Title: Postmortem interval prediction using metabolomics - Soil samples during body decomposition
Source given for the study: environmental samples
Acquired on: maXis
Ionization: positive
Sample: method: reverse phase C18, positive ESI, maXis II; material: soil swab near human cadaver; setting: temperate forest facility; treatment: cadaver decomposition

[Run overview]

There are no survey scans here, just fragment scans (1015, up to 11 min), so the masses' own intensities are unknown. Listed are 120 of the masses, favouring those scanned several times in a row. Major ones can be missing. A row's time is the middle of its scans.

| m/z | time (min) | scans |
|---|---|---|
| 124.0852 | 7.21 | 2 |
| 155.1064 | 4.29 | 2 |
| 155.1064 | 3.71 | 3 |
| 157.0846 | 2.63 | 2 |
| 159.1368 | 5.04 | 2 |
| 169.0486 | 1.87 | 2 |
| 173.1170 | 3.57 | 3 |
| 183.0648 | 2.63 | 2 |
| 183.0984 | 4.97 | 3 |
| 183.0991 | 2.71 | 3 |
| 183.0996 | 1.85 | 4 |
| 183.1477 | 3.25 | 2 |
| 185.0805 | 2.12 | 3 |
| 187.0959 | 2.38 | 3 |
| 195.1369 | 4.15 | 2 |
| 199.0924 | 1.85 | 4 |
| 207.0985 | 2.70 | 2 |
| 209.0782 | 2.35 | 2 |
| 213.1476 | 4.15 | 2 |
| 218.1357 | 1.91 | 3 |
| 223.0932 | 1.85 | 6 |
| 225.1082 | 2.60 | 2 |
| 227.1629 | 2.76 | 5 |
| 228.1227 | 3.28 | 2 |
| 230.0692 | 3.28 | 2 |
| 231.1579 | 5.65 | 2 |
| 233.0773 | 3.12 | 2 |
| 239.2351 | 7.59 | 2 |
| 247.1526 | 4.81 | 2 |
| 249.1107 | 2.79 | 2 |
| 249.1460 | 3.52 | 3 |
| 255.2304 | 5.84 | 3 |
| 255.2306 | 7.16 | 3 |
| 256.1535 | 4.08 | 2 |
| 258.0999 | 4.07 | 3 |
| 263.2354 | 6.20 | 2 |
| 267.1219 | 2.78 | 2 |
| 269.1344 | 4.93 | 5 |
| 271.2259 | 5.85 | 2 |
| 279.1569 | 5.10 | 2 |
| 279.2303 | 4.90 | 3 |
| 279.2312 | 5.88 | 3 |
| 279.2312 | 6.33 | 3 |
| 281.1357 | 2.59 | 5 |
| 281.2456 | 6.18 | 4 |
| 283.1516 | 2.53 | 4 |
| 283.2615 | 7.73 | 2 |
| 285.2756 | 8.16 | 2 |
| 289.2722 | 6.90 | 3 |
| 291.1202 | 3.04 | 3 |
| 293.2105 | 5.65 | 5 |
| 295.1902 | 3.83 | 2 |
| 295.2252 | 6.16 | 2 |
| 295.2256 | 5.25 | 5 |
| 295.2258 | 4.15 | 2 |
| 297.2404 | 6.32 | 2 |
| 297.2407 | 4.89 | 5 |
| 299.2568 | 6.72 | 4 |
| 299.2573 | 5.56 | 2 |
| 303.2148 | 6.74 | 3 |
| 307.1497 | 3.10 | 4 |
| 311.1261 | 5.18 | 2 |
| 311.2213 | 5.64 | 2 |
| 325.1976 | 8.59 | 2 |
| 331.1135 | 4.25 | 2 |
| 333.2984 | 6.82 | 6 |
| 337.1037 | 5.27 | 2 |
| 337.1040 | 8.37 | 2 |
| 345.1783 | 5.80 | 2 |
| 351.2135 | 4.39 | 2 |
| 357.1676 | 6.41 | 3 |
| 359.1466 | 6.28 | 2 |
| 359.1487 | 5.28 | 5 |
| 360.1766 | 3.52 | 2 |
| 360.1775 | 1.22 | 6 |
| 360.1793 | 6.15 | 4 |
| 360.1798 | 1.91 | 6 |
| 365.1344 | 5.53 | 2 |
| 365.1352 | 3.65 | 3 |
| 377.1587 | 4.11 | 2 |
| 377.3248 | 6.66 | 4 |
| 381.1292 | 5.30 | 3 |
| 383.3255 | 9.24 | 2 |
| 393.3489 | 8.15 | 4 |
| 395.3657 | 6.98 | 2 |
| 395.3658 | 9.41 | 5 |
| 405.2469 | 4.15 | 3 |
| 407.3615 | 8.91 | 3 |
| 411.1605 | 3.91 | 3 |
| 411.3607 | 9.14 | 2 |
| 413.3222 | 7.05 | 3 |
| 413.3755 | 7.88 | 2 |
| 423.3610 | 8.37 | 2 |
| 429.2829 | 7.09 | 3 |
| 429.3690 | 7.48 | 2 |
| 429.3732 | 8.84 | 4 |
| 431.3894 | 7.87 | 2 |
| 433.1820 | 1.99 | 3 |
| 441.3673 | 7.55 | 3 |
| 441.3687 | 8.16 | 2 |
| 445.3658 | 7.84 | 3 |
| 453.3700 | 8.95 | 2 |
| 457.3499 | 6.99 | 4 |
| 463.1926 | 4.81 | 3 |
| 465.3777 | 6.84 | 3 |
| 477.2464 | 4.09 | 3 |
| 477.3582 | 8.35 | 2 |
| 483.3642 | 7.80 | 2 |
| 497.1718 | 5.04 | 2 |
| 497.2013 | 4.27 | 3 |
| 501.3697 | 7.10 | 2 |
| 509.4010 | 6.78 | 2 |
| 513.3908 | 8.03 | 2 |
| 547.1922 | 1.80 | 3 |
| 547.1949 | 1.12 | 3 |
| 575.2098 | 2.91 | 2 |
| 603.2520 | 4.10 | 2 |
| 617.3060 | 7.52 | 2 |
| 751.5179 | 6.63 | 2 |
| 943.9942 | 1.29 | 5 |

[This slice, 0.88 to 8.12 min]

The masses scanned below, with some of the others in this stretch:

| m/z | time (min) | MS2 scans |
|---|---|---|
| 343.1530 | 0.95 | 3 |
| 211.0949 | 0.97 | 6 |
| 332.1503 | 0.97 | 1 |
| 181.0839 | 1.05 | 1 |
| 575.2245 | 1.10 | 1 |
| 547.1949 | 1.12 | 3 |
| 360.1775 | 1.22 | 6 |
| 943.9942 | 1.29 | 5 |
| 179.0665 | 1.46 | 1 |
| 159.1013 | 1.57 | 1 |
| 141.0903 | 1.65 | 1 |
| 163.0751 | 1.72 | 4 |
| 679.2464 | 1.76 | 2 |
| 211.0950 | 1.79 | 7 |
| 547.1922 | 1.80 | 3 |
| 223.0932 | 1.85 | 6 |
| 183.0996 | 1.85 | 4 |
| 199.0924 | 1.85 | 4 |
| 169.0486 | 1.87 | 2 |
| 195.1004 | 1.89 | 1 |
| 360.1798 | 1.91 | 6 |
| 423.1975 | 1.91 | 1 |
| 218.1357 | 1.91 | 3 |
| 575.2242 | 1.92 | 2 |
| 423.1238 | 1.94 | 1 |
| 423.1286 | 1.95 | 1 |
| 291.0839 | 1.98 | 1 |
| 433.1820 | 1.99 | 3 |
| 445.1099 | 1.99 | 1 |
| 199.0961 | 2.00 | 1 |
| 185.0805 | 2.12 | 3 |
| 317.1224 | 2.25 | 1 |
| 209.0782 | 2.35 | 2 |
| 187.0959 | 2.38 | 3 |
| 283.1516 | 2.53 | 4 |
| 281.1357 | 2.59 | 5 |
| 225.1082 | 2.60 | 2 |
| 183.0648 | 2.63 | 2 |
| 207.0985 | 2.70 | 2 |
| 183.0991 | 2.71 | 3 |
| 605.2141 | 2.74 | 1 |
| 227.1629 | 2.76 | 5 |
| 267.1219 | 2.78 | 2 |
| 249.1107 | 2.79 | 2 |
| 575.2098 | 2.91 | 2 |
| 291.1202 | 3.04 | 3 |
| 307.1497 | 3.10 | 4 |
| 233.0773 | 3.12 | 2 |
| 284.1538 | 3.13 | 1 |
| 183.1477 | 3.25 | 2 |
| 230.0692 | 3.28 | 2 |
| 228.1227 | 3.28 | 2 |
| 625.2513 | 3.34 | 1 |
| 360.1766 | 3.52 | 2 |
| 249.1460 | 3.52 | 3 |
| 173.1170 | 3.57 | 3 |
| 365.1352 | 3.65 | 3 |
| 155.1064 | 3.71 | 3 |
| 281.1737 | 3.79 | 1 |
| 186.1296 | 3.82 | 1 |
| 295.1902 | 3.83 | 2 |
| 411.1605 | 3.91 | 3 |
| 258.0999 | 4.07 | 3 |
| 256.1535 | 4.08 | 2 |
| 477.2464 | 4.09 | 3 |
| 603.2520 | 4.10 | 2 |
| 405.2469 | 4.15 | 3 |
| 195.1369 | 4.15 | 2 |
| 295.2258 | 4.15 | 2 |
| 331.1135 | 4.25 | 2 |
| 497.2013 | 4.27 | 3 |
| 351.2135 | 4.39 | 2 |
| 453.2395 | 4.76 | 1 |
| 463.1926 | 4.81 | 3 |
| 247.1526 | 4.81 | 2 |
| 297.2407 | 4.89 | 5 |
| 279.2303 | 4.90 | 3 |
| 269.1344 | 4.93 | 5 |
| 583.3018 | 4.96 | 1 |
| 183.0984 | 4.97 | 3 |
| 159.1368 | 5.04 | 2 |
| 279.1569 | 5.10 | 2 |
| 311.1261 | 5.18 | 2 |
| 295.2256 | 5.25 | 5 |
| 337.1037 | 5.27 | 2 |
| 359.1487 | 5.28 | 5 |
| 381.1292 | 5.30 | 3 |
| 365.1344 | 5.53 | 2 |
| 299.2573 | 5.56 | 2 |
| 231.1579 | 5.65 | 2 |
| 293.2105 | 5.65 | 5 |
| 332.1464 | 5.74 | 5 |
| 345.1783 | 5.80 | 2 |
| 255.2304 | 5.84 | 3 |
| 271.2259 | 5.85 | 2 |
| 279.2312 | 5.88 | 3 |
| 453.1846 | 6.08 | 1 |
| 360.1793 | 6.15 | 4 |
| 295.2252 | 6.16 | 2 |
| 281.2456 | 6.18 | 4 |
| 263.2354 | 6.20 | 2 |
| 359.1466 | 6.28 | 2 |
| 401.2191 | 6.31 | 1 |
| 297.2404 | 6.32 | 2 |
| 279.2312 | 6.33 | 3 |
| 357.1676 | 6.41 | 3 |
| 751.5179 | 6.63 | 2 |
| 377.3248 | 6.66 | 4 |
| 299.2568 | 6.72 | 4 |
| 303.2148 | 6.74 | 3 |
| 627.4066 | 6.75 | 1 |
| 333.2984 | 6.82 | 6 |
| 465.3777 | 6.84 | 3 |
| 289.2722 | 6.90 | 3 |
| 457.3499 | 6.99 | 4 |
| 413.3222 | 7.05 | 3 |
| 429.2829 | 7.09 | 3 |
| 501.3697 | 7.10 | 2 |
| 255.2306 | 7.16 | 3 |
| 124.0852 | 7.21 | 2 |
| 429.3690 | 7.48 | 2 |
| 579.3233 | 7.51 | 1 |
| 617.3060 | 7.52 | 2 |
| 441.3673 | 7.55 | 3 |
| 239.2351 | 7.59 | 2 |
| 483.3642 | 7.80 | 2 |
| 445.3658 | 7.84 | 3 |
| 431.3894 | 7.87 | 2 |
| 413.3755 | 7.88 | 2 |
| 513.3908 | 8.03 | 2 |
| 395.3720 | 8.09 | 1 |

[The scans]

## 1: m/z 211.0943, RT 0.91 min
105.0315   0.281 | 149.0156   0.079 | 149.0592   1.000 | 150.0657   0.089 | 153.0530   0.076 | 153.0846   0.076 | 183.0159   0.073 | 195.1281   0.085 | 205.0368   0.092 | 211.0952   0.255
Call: [M+H]+ of C11H14O4, probably 2-(2-Hydroxyethoxy)ethyl benzoate, O=C(OCCOCCO)c1ccccc1. Class: Benzene and substituted derivatives. A better scan would help confirm this.
Ranked candidates for C11H14O4 [M+H]+: 2-(2-Hydroxyethoxy)ethyl benzoate, O=C(OCCOCCO)c1ccccc1 0.75 | not listed 0.25
Fragment ions: m/z 211.0952 C11H15O4+ precursor | m/z 153.0530 C8H9O3+ | m/z 149.0592 C9H9O2+

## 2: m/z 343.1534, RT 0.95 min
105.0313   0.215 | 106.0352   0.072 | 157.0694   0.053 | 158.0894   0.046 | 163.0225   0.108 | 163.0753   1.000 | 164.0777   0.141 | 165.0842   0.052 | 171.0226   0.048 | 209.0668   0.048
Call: [M+H]+ of C20H22O5, probably Di(propylene glycol) dibenzoate, CC(COCC(C)OC(=O)c1ccccc1)OC(=O)c1ccccc1. A better scan would help confirm this.
Ranked candidates for C20H22O5 [M+H]+: Di(propylene glycol) dibenzoate, CC(COCC(C)OC(=O)c1ccccc1)OC(=O)c1ccccc1 0.73 | 3-(3-benzoyloxypropoxy)propyl benzoate, O=C(OCCCOCCCOC(=O)c1ccccc1)c1ccccc1 0.06 | 2-(2-benzoyloxypropoxy)propyl benzoate, CC(COC(=O)c1ccccc1)OCC(C)OC(=O)c1ccccc1 0.05 | not listed 0.16
Fragment ions: m/z 163.0753 C10H11O2+

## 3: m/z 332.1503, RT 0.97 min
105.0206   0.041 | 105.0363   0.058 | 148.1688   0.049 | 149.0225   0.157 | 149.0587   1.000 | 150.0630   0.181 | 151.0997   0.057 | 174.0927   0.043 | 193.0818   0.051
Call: C18H22NO5+; most likely C18H18O5 as [M+NH4]+. No structure assigned. A better scan would help confirm this.
Ranked candidates for C18H18O5 [M+NH4]+: Diethylene glycol dibenzoate, O=C(OCCOCCOC(=O)c1ccccc1)c1ccccc1 0.32 | not listed 0.68
Fragment ions: m/z 174.0927 C11H12NO+ | m/z 149.0587 C9H9O2+ | m/z 149.0225 C8H5O3+

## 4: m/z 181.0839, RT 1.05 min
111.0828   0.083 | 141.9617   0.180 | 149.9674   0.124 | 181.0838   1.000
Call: Ion formula probably C10H13O3+. A better scan would help confirm this.

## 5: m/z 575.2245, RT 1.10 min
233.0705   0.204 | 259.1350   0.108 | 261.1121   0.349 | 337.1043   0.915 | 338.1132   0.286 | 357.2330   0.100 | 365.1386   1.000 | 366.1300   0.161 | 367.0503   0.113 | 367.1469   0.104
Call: C31H36NaO9+; most likely C31H36O9 as [M+Na]+. No structure assigned. A better scan would help confirm this.
Fragment ions: m/z 259.1350 C16H19O3+

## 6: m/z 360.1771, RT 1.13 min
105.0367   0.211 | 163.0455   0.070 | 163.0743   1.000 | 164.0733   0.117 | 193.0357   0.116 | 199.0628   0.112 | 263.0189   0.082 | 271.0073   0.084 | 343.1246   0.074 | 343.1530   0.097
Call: Likely Di(propylene glycol) dibenzoate, CC(COCC(C)OC(=O)c1ccccc1)OC(=O)c1ccccc1 or a close isomer (C20H22O5, [M+NH4]+). Class: Benzene and substituted derivatives. A better scan would help confirm this.
Ranked candidates for C20H22O5 [M+NH4]+: Di(propylene glycol) dibenzoate, CC(COCC(C)OC(=O)c1ccccc1)OC(=O)c1ccccc1 0.46 | 2-(2-benzoyloxypropoxy)propyl benzoate, CC(COC(=O)c1ccccc1)OCC(C)OC(=O)c1ccccc1 0.19 | 2-(1-benzoyloxypropan-2-yloxy)propyl benzoate, CC(COC(=O)c1ccccc1)OC(C)COC(=O)c1ccccc1 0.09 | 3-(3-benzoyloxypropoxy)propyl benzoate, O=C(OCCCOCCCOC(=O)c1ccccc1)c1ccccc1 0.08 | not listed 0.18
Fragment ions: m/z 343.1530 C20H23O5+ | m/z 163.0743 C10H11O2+

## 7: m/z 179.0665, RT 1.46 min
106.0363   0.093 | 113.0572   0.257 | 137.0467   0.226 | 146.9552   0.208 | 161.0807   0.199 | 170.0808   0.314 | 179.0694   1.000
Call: Ion formula probably C8H12NaO3+. This ion alone may not settle the call.

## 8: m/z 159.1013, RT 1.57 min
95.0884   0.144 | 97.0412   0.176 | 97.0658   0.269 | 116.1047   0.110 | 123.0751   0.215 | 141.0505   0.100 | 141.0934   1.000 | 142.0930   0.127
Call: Ion formula C8H15O3+; adduct and structure open. A better scan would help confirm this.

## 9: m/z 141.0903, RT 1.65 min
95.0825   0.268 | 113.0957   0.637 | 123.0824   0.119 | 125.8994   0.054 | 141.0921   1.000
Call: C8H13O2+; most likely C8H12O2 as [M+H]+. No structure assigned.
Ranked candidates for C8H12O2 [M+H]+: 3-ethyl-2-hydroxy-4-methylcyclopent-2-en-1-one, CCC1=C(O)C(=O)CC1C 0.18 | 3-hydroxy-5-methylcyclohex-2-ene-1-carbaldehyde, CC1CC(O)=CC(C=O)C1 0.07 | 1-methylcyclopentane-1,2-dicarbaldehyde, CC1(C=O)CCCC1C=O 0.05 | 3,3-dimethyl-2-oxocyclopentane-1-carbaldehyde, CC1(C)CCC(C=O)C1=O 0.05 | not listed 0.65
Fragment ions: m/z 141.0921 C8H13O2+ precursor | m/z 113.0957 C7H13O+

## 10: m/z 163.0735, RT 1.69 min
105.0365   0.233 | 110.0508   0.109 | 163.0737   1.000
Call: Ion formula C10H11O2+; adduct and structure open. A better scan would help confirm this.

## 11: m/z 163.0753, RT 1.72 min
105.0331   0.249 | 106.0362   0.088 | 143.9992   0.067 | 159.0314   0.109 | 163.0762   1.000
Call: C10H11O2+; most likely C10H10O2 as [M+H]+. No structure assigned.

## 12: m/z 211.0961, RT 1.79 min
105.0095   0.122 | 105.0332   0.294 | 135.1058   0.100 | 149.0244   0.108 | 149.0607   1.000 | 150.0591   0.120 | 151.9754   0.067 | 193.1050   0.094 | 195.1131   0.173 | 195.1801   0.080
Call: [M+H]+ of C11H14O4, probably 2-(2-Hydroxyethoxy)ethyl benzoate, O=C(OCCOCCO)c1ccccc1. Class: Benzene and substituted derivatives. A better scan would help confirm this.
Ranked candidates for C11H14O4 [M+H]+: 2-(2-Hydroxyethoxy)ethyl benzoate, O=C(OCCOCCO)c1ccccc1 0.71 | not listed 0.29
Fragment ions: m/z 149.0607 C9H9O2+ | m/z 149.0244 C8H5O3+ | m/z 105.0332 C7H5O+ benzoyl

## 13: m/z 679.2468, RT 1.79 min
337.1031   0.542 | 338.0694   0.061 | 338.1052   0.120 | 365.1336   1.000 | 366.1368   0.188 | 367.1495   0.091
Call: Tentative formulas, best first: C29H43O18+, score 0.10. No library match.

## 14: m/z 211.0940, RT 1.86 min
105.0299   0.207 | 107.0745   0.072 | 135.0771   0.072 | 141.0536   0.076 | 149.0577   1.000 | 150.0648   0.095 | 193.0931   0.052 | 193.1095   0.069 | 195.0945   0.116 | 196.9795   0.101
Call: Ion formula C11H15O4+; adduct and structure open. A better scan would help confirm this. Much of the strong signal is not assigned to this ion.

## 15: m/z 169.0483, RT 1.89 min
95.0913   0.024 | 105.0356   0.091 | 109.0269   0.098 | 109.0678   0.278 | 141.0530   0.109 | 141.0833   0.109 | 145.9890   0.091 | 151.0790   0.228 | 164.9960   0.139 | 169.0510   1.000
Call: Ion formula probably C8H9O4+. A better scan would help confirm this.

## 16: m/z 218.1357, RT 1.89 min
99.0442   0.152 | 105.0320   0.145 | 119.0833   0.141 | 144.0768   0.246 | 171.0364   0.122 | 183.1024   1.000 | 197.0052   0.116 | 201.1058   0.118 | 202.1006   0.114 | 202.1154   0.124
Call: Ion formula C10H20NO4+; adduct and structure open. A better scan would help confirm this.
Fragment ions: m/z 183.1024 C10H15O3+ | m/z 105.0320 C7H5O+ | m/z 99.0442 C5H7O2+

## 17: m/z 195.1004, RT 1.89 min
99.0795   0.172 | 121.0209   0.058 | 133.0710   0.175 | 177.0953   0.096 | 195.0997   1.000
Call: Ion formula probably C9H16NaO3+. This ion alone may not settle the call.

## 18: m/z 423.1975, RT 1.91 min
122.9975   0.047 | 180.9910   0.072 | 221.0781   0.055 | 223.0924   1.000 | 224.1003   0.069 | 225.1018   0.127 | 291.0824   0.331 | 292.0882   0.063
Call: Ion formula probably C20H32NaO8+. This spectrum alone may not be enough to confirm it.
Fragment ions: m/z 291.0824 C13H16NaO6+ | m/z 223.0924 C10H16NaO4+ | m/z 221.0781 C10H14NaO4+

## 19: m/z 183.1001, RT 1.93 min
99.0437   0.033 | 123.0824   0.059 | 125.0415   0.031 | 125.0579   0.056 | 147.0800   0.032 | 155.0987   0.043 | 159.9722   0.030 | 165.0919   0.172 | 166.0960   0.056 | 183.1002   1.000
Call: Ion formula probably C10H15O3+.

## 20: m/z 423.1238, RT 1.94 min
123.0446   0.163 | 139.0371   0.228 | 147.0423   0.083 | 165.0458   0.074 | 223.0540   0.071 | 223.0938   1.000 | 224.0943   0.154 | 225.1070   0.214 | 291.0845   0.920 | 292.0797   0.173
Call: [M+H]+ of C20H22O10; a weak lead is Oc1ccc(C2Oc3cc(OC4OCC(O)C(O)C4O)cc(O)c3CC2O)cc1O or something close to it.
Fragment ions: m/z 291.0845 C15H15O6+ | m/z 223.0938 C12H15O4+ | m/z 147.0423 C9H7O2+ | m/z 139.0371 C7H7O3+ | m/z 123.0446 C7H7O2+

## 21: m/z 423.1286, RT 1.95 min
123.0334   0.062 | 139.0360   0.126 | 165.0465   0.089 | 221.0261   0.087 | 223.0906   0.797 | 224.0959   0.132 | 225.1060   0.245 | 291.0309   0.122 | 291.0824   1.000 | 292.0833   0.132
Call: Ion formula probably C20H23O10+. A better scan would help confirm this. Much of the strong signal is not assigned to this ion.

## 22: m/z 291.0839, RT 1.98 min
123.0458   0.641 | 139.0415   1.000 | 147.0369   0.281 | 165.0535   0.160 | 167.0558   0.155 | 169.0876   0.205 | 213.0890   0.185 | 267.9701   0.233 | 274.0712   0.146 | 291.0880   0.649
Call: C15H15O6+; most likely C15H14O6 as [M+H]+. No structure assigned.

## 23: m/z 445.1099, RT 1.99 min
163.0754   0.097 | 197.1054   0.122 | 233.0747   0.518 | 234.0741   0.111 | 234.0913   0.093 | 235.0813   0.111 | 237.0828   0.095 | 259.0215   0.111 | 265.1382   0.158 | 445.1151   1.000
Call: Ion formula probably C20H22NaO10+. This ion alone may not settle the call.

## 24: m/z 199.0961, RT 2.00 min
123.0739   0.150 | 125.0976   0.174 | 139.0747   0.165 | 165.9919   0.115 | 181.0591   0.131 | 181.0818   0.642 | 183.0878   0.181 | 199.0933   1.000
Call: Mass differences fit C2H4O2 to 139.0747, C2H2O3 to 125.0976. Small ions: 125.0976 C8H13O+. Formula: undetermined. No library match.

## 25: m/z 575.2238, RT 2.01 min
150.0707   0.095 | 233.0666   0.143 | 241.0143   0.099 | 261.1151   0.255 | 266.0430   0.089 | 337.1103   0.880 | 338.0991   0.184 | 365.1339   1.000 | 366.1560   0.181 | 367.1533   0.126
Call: Ion formula probably C31H36NaO9+. A better scan would help confirm this.
Fragment ions: m/z 337.1103 C20H17O5+ | m/z 261.1151 C15H17O4+ | m/z 233.0666 C9H13O7+

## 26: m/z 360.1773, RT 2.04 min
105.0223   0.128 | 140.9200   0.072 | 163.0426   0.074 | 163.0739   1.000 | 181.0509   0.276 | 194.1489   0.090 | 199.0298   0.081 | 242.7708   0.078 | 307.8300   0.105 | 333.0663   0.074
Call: Likely Di(propylene glycol) dibenzoate, CC(COCC(C)OC(=O)c1ccccc1)OC(=O)c1ccccc1 or a close isomer (C20H22O5, [M+NH4]+). Class: Benzene and substituted derivatives. A better scan would help confirm this.
Ranked candidates for C20H22O5 [M+NH4]+: Di(propylene glycol) dibenzoate, CC(COCC(C)OC(=O)c1ccccc1)OC(=O)c1ccccc1 0.46 | 2-(2-benzoyloxypropoxy)propyl benzoate, CC(COC(=O)c1ccccc1)OCC(C)OC(=O)c1ccccc1 0.19 | 2-(1-benzoyloxypropan-2-yloxy)propyl benzoate, CC(COC(=O)c1ccccc1)OC(C)COC(=O)c1ccccc1 0.09 | 3-(3-benzoyloxypropoxy)propyl benzoate, O=C(OCCCOCCCOC(=O)c1ccccc1)c1ccccc1 0.08 | not listed 0.18
Fragment ions: m/z 181.0509 C9H9O4+ | m/z 163.0739 C10H11O2+

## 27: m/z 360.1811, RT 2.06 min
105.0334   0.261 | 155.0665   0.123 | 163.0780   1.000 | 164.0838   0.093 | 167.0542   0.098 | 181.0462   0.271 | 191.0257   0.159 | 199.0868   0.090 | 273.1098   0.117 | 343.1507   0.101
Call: Ion formula C20H26NO5+; adduct and structure open. A better scan would help confirm this. Much of the strong signal is not assigned to this ion.

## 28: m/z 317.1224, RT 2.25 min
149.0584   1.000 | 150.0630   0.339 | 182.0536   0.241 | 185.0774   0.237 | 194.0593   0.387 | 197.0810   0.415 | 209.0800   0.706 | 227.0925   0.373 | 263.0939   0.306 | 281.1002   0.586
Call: C14H21O8+; most likely C14H20O8 as [M+H]+. No structure assigned.
Fragment ions: m/z 281.1002 C14H17O6+ | m/z 263.0939 C14H15O5+ | m/z 227.0925 C11H15O5+ | m/z 209.0800 C11H13O4+ | m/z 197.0810 C10H13O4+ | m/z 149.0584 C9H9O2+

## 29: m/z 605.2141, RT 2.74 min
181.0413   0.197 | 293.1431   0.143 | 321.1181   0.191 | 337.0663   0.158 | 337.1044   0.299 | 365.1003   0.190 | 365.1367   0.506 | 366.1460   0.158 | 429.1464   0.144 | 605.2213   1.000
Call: Likely Lyoniresinol 9'-glucoside, COc1cc(C2c3c(cc(OC)c(O)c3OC)CC(CO)C2COC2OC(CO)C(O)C(O)C2O)cc(OC)c1O or a close isomer (C28H38O13, [M+Na]+). This ion alone may not settle the call.
Fragment ions: m/z 605.2213 C28H38NaO13+ precursor | m/z 365.1367 C20H22NaO5+ | m/z 365.1003 C19H18NaO6+ | m/z 337.1044 C18H18NaO5+ | m/z 337.0663 C17H14NaO6+

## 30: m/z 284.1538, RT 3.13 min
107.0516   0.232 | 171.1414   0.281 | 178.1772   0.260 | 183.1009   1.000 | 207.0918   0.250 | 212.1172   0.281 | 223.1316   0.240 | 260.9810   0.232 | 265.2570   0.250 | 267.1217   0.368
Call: Formula: undetermined. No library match.

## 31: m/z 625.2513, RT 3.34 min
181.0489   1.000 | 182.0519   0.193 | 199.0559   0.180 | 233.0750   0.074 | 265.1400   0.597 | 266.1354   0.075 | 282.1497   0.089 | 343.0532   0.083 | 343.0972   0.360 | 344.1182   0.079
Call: Ion formula probably C30H41O14+. A better scan would help confirm this.
Ranked candidates for C30H40O14 [M+H]+: COc1cc(C(=O)OCC2OC(OC3CC4(C)COC(C)(C3)C4(O)C=CC(C)=CC(=O)O)C(O)C(O)C2O)cc(OC)c1O 0.21 | O=C(O)c1cc2cc(c1)OCCOCCOCCOCCOc1cc(cc(C(=O)O)c1)OCCOCCOCCOCCO2 0.05 | not listed 0.74
Fragment ions: m/z 343.0972 C22H15O4+ | m/z 181.0489 C9H9O4+

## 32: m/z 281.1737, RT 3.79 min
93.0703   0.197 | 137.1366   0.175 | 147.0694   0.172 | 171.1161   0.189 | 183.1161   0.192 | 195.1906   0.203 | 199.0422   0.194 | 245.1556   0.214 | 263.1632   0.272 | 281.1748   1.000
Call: Ion formula C16H25O4+; adduct and structure open.

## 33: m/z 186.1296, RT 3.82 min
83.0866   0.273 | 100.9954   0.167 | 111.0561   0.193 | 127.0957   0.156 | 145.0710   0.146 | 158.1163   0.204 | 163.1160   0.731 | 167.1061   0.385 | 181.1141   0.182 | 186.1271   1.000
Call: Formula: undetermined. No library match.

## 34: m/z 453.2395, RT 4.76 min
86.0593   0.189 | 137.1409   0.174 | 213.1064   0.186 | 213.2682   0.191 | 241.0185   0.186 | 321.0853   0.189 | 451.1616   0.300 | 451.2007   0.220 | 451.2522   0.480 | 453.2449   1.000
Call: Small ions: 86.0593 C4H8NO+. Formula: undetermined. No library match.

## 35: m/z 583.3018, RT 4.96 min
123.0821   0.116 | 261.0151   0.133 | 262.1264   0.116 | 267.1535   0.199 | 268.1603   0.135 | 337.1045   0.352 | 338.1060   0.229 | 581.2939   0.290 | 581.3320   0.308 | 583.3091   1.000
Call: Ion formula probably C28H48NaO11+. This ion alone may not settle the call.

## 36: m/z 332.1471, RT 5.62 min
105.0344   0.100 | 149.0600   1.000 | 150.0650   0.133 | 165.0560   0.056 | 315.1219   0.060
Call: Diethylene glycol dibenzoate, O=C(OCCOCCOC(=O)c1ccccc1)c1ccccc1; C18H18O5, [M+NH4]+. No standard was run. Class: Benzene and substituted derivatives.
Ranked candidates for C18H18O5 [M+NH4]+: Diethylene glycol dibenzoate, O=C(OCCOCCOC(=O)c1ccccc1)c1ccccc1 0.94 | not listed 0.06
Fragment ions: m/z 315.1219 C18H19O5+ | m/z 165.0560 C9H9O3+ | m/z 149.0600 C9H9O2+ | m/z 105.0344 C7H5O+ benzoyl

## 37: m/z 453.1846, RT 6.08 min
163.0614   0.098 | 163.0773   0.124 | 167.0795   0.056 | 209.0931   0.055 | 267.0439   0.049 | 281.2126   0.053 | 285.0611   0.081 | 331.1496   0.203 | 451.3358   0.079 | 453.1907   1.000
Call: Tentative formulas, best first: C22H30KN4O4+, score 0.61. The first would be C22H30N4O4 as [M+K]+. If C22H30KN4O4+: assigned product ions: 267.0439 C14H12KO3+, 167.0795 C8H11N2O2+. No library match.

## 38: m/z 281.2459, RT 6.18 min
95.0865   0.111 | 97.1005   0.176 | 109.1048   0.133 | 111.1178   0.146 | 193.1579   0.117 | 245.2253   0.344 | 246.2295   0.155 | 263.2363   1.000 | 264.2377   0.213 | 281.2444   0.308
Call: Ion formula C18H33O2+; adduct and structure open. Class: Fatty Acyls.
Fragment ions: m/z 281.2444 C18H33O2+ precursor | m/z 263.2363 C18H31O+ | m/z 245.2253 C18H29+ | m/z 193.1579 C13H21O+ | m/z 111.1178 C8H15+ | m/z 97.1005 C7H13+ | m/z 95.0865 C7H11+

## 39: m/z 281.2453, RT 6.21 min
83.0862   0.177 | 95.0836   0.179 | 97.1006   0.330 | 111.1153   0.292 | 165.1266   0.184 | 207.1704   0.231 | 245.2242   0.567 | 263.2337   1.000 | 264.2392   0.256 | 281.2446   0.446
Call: Ion formula C18H33O2+; adduct and structure open. Class: Fatty Acyls.
Fragment ions: m/z 281.2446 C18H33O2+ precursor | m/z 263.2337 C18H31O+ | m/z 245.2242 C18H29+ | m/z 165.1266 C11H17O+ | m/z 111.1153 C8H15+ | m/z 97.1006 C7H13+ | m/z 95.0836 C7H11+ | m/z 83.0862 C6H11+

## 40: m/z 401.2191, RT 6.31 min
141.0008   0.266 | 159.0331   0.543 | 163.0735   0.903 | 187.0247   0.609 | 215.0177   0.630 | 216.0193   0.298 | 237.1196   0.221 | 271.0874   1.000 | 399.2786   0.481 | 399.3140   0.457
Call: Ion formula probably C20H33O8+. A better scan would help confirm this. Much of the strong signal is not assigned to this ion.

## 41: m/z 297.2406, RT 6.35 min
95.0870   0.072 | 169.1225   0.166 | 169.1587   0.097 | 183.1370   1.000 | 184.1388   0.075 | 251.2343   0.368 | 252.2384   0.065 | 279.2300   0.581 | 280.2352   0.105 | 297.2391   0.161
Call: C18H33O3+; most likely C18H32O3 as [M+H]+. No structure assigned.
Fragment ions: m/z 297.2391 C18H33O3+ precursor | m/z 279.2300 C18H31O2+ | m/z 251.2343 C17H31O+ | m/z 183.1370 C11H19O2+ | m/z 169.1587 C11H21O+ | m/z 169.1225 C10H17O2+ | m/z 95.0870 C7H11+

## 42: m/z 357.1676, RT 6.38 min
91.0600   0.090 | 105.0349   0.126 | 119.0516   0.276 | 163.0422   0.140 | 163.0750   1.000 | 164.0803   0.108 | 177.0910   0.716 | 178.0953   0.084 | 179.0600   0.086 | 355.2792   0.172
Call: Ion formula C21H25O5+; adduct and structure open.
Ranked candidates: Hexahydrocurcumin, COc1cc(CCC(=O)CC(O)CCc2ccc(O)c(OC)c2)ccc1O as [M+H-H2O]+ 0.24 | 3-(3-benzoyloxypropoxy)propyl 4-methylbenzoate, Cc1ccc(C(=O)OCCCOCCCOC(=O)c2ccccc2)cc1 as [M+H]+ 0.10 | not listed 0.66
Fragment ions: m/z 177.0910 C11H13O2+ | m/z 163.0750 C10H11O2+ | m/z 105.0349 C7H5O+

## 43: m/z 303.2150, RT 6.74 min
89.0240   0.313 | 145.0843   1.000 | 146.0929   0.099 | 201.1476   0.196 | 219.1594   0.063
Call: C16H31O5+; most likely C16H30O5 as [M+H]+. No structure assigned. Class: Fatty Acyls.
Ranked candidates for C16H30O5 [M+H]+: dibutyl 2-butoxybutanedioate, CCCCOC(=O)CC(OCCCC)C(=O)OCCCC 0.50 | bis(2-methylpropyl) 2-(2-methylpropoxy)butanedioate, CC(C)COC(=O)CC(OCC(C)C)C(=O)OCC(C)C 0.15 | not listed 0.35
Fragment ions: m/z 219.1594 C11H23O4+ | m/z 201.1476 C11H21O3+ | m/z 145.0843 C7H13O3+ | m/z 89.0240 C3H5O3+

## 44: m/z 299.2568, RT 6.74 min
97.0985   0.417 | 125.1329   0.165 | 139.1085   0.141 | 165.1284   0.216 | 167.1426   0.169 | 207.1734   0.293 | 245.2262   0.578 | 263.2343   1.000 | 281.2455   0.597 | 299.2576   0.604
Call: Ion formula C18H35O3+; adduct and structure open.
Ranked candidates for C18H34O3 [M+H]+: FA 18:1+1O, CCCCCCCCC1OC1CCCCCCCC(=O)O 0.24 | 10-Oxooctadecanoic acid, CCCCCCCCC(=O)CCCCCCCCC(=O)O 0.04 | not listed 0.72
Fragment ions: m/z 299.2576 C18H35O3+ precursor | m/z 281.2455 C18H33O2+ | m/z 263.2343 C18H31O+ | m/z 245.2262 C18H29+ | m/z 167.1426 C11H19O+ | m/z 125.1329 C9H17+

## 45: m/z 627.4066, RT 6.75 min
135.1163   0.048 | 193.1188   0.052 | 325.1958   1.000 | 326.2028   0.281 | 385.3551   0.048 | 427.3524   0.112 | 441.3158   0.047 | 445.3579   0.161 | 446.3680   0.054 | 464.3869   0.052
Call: Comes out with scan 43, and the two masses fit one molecule, C16H30O5, as [M+H]+ there and [2M+Na]+ here. Tentatively dibutyl 2-butoxybutanedioate, CCCCOC(=O)CC(OCCCC)C(=O)OCCCC (C16H30O5, [2M+Na]+). This ion alone may not settle the call.
Fragment ions: m/z 193.1188 C10H18NaO2+ | m/z 135.1163 C10H15+

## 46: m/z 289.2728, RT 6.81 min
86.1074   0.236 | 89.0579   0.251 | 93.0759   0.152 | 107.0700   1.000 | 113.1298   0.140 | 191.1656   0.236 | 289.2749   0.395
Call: C17H37O3+; most likely C17H36O3 as [M+H]+. No structure assigned.
Ranked candidates for C17H36O3 [M+H]+: 2-(2-tridecoxyethoxy)ethanol, CCCCCCCCCCCCCOCCOCCO 0.49 | 2-[2-(11-methyldodecoxy)ethoxy]ethanol, CC(C)CCCCCCCCCCOCCOCCO 0.03 | not listed 0.48
Fragment ions: m/z 289.2749 C17H37O3+ precursor | m/z 191.1656 C10H23O3+ | m/z 107.0700 C4H11O3+

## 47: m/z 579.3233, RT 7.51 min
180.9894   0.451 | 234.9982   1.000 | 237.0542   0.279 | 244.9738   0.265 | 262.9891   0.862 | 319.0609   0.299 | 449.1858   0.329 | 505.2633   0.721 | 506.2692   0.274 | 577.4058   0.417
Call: Ion formula probably C28H52O10P+. A better scan would help confirm this.

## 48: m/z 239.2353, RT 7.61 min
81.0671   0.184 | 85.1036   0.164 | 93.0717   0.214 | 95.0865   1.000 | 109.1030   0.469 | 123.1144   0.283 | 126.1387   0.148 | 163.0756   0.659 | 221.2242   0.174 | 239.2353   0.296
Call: Ion formula C16H31O+; adduct and structure open. Class: Fatty Acyls.
Fragment ions: m/z 239.2353 C16H31O+ precursor | m/z 221.2242 C16H29+ | m/z 109.1030 C8H13+ | m/z 95.0865 C7H11+ | m/z 93.0717 C7H9+

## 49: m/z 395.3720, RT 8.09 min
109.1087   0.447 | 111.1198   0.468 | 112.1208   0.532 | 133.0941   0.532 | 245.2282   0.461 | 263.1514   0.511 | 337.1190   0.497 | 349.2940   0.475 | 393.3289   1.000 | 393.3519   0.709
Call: Formula: undetermined. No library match.

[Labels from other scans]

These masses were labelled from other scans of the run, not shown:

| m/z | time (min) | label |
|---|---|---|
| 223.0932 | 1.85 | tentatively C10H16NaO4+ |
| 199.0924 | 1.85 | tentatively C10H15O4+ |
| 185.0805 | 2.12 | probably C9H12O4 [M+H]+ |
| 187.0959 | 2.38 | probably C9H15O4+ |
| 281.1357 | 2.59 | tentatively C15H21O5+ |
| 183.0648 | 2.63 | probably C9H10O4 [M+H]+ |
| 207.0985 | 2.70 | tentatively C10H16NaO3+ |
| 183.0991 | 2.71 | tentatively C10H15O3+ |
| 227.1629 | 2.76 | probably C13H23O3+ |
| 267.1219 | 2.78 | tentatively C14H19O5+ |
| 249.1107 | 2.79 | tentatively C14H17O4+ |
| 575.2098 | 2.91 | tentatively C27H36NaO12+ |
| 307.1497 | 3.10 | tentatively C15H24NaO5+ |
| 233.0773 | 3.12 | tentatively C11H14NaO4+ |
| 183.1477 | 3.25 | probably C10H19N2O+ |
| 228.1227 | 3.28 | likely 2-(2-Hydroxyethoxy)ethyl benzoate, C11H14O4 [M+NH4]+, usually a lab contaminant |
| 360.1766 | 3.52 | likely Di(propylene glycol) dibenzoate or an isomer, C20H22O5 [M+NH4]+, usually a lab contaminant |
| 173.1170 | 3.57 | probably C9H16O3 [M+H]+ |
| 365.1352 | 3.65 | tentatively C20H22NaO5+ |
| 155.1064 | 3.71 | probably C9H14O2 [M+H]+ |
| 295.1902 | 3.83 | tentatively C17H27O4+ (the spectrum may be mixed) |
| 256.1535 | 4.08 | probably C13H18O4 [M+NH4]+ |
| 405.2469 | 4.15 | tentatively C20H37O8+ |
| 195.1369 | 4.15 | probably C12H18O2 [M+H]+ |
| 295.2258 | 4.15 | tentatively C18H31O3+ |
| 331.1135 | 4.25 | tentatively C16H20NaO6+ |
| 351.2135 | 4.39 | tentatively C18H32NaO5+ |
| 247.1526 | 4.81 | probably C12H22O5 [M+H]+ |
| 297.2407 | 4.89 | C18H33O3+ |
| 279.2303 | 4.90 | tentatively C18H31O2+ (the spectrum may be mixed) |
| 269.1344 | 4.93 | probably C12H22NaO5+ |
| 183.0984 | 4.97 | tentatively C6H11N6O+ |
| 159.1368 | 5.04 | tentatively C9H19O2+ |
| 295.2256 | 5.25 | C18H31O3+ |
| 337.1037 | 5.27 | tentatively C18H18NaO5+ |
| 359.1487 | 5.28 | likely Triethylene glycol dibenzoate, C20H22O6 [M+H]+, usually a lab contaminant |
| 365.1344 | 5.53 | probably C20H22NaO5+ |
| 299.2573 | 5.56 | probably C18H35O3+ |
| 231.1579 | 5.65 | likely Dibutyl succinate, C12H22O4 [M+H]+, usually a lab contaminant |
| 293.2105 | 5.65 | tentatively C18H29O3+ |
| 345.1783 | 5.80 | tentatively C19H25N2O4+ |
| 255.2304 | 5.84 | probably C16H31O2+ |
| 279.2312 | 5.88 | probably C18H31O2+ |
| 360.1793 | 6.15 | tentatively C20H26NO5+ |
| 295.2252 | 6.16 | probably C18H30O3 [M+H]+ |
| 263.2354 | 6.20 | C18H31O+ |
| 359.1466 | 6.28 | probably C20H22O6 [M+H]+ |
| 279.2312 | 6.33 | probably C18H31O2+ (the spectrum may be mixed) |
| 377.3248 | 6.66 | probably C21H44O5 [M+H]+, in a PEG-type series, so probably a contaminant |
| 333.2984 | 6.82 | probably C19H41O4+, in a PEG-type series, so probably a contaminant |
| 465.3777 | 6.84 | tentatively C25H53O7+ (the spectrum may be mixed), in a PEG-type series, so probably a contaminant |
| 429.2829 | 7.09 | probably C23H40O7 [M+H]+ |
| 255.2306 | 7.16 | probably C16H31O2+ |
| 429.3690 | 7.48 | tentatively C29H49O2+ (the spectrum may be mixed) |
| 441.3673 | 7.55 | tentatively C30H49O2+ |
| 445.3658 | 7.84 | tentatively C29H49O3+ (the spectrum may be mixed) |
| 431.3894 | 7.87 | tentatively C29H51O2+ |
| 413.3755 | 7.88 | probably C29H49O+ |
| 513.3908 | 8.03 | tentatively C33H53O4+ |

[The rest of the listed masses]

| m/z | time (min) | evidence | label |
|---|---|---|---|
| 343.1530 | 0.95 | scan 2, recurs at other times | likely Di(propylene glycol) dibenzoate, C20H22O5 [M+H]+, usually a lab contaminant (perhaps background, or a peak's tail) |
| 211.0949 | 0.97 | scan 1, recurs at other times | likely 2-(2-Hydroxyethoxy)ethyl benzoate, C11H14O4 [M+H]+, usually a lab contaminant (perhaps background, or a peak's tail) |
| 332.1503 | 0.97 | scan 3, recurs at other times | probably C18H18O5 [M+NH4]+ (perhaps background, or a peak's tail) |
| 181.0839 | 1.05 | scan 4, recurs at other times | tentatively C10H13O3+ (perhaps background, or a peak's tail) |
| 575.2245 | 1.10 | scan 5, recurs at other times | probably C31H36O9 [M+Na]+ (perhaps background, or a peak's tail) |
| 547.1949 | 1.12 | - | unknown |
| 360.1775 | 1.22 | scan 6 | likely Di(propylene glycol) dibenzoate or an isomer, C20H22O5 [M+NH4]+, usually a lab contaminant |
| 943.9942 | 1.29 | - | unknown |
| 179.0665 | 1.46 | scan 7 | tentatively C8H12NaO3+ |
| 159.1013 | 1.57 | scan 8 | probably C8H15O3+ |
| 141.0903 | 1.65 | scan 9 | probably C8H12O2 [M+H]+ |
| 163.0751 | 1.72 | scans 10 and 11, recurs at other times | probably C10H10O2 [M+H]+ (perhaps background, or a peak's tail) |
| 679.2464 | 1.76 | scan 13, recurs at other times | unknown (perhaps background, or a peak's tail) |
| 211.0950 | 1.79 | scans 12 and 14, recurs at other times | likely 2-(2-Hydroxyethoxy)ethyl benzoate, C11H14O4 [M+H]+, usually a lab contaminant (perhaps background, or a peak's tail) |
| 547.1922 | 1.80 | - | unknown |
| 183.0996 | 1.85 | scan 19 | tentatively C10H15O3+ |
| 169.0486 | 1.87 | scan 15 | tentatively C8H9O4+ |
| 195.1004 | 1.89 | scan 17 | tentatively C9H16NaO3+ |
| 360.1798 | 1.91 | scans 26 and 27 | likely Di(propylene glycol) dibenzoate or an isomer, C20H22O5 [M+NH4]+, usually a lab contaminant |
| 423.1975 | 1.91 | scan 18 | tentatively C20H32NaO8+ |
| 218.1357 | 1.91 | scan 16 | probably C10H20NO4+ |
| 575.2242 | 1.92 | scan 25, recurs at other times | tentatively C31H36NaO9+ (perhaps background, or a peak's tail) |
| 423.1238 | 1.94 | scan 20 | tentatively Oc1ccc(C2Oc3cc(OC4OCC(O)C(O)C4O)cc(O)c3CC2O)cc1O or an isomer, C20H22O10 [M+H]+ |
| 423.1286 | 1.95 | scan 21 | tentatively C20H23O10+ (the spectrum may be mixed) |
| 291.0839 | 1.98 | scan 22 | probably C15H14O6 [M+H]+ |
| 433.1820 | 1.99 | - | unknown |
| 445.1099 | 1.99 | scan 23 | tentatively C20H22NaO10+ |
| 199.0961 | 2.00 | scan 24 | unknown |
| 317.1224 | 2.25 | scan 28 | probably C14H20O8 [M+H]+ |
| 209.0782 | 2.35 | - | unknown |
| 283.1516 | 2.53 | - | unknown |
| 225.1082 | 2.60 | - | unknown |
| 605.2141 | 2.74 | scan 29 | likely Lyoniresinol 9'-glucoside or an isomer, C28H38O13 [M+Na]+ |
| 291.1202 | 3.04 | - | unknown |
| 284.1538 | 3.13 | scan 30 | unknown |
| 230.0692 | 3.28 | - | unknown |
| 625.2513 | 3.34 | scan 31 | tentatively C30H41O14+ |
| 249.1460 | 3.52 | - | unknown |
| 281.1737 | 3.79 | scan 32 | probably C16H25O4+ |
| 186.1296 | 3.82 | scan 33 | unknown |
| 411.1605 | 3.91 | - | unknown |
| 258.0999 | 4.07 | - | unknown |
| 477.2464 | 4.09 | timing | probably [2M+H]+ of the molecule that gives 256.1535 (C13H18O4) |
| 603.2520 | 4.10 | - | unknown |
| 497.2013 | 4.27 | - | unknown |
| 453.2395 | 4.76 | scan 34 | unknown |
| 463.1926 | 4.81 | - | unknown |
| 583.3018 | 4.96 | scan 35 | tentatively C28H48NaO11+ |
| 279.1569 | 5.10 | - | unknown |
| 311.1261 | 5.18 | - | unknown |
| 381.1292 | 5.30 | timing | probably [M+Na]+ of the molecule that gives 359.1487 (likely Triethylene glycol dibenzoate), usually a lab contaminant |
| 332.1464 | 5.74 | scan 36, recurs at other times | Diethylene glycol dibenzoate, C18H18O5 [M+NH4]+, usually a lab contaminant (perhaps background, or a peak's tail) |
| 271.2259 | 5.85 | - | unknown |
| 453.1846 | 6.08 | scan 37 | unknown |
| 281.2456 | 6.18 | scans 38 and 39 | C18H33O2+ |
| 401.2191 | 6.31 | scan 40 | tentatively C20H33O8+ (the spectrum may be mixed) |
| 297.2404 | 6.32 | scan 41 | probably C18H32O3 [M+H]+ |
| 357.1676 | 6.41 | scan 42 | C21H25O5+ |
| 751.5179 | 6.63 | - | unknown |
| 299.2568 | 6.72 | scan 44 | C18H35O3+ |
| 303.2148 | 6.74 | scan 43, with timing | probably [M+H]+ of the molecule that gives 627.4066 (tentatively dibutyl 2-butoxybutanedioate), usually a lab contaminant |
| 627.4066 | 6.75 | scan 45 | tentatively dibutyl 2-butoxybutanedioate, C16H30O5 [2M+Na]+, usually a lab contaminant |
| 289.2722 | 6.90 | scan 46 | probably C17H36O3 [M+H]+, in a PEG-type series, so probably a contaminant |
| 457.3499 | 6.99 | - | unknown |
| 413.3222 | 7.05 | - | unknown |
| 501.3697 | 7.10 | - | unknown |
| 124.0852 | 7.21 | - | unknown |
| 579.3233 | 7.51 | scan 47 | tentatively C28H52O10P+ |
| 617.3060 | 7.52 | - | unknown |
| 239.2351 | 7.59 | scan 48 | C16H31O+ |
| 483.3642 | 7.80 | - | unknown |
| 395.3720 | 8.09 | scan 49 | unknown |

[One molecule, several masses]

- At 4.08 min, 2 masses probably come from one molecule, C13H18O4: 256.1535 [M+NH4]+ and 477.2464 [2M+H]+.
- At 5.28 min, 2 masses probably come from one molecule, likely Triethylene glycol dibenzoate (C20H22O6), usually a lab contaminant: 359.1487 [M+H]+ and 381.1292 [M+Na]+.
- At 6.75 min, 2 masses probably come from one molecule, tentatively dibutyl 2-butoxybutanedioate (C16H30O5), usually a lab contaminant: 627.4066 [2M+Na]+ and 303.2148 [M+H]+.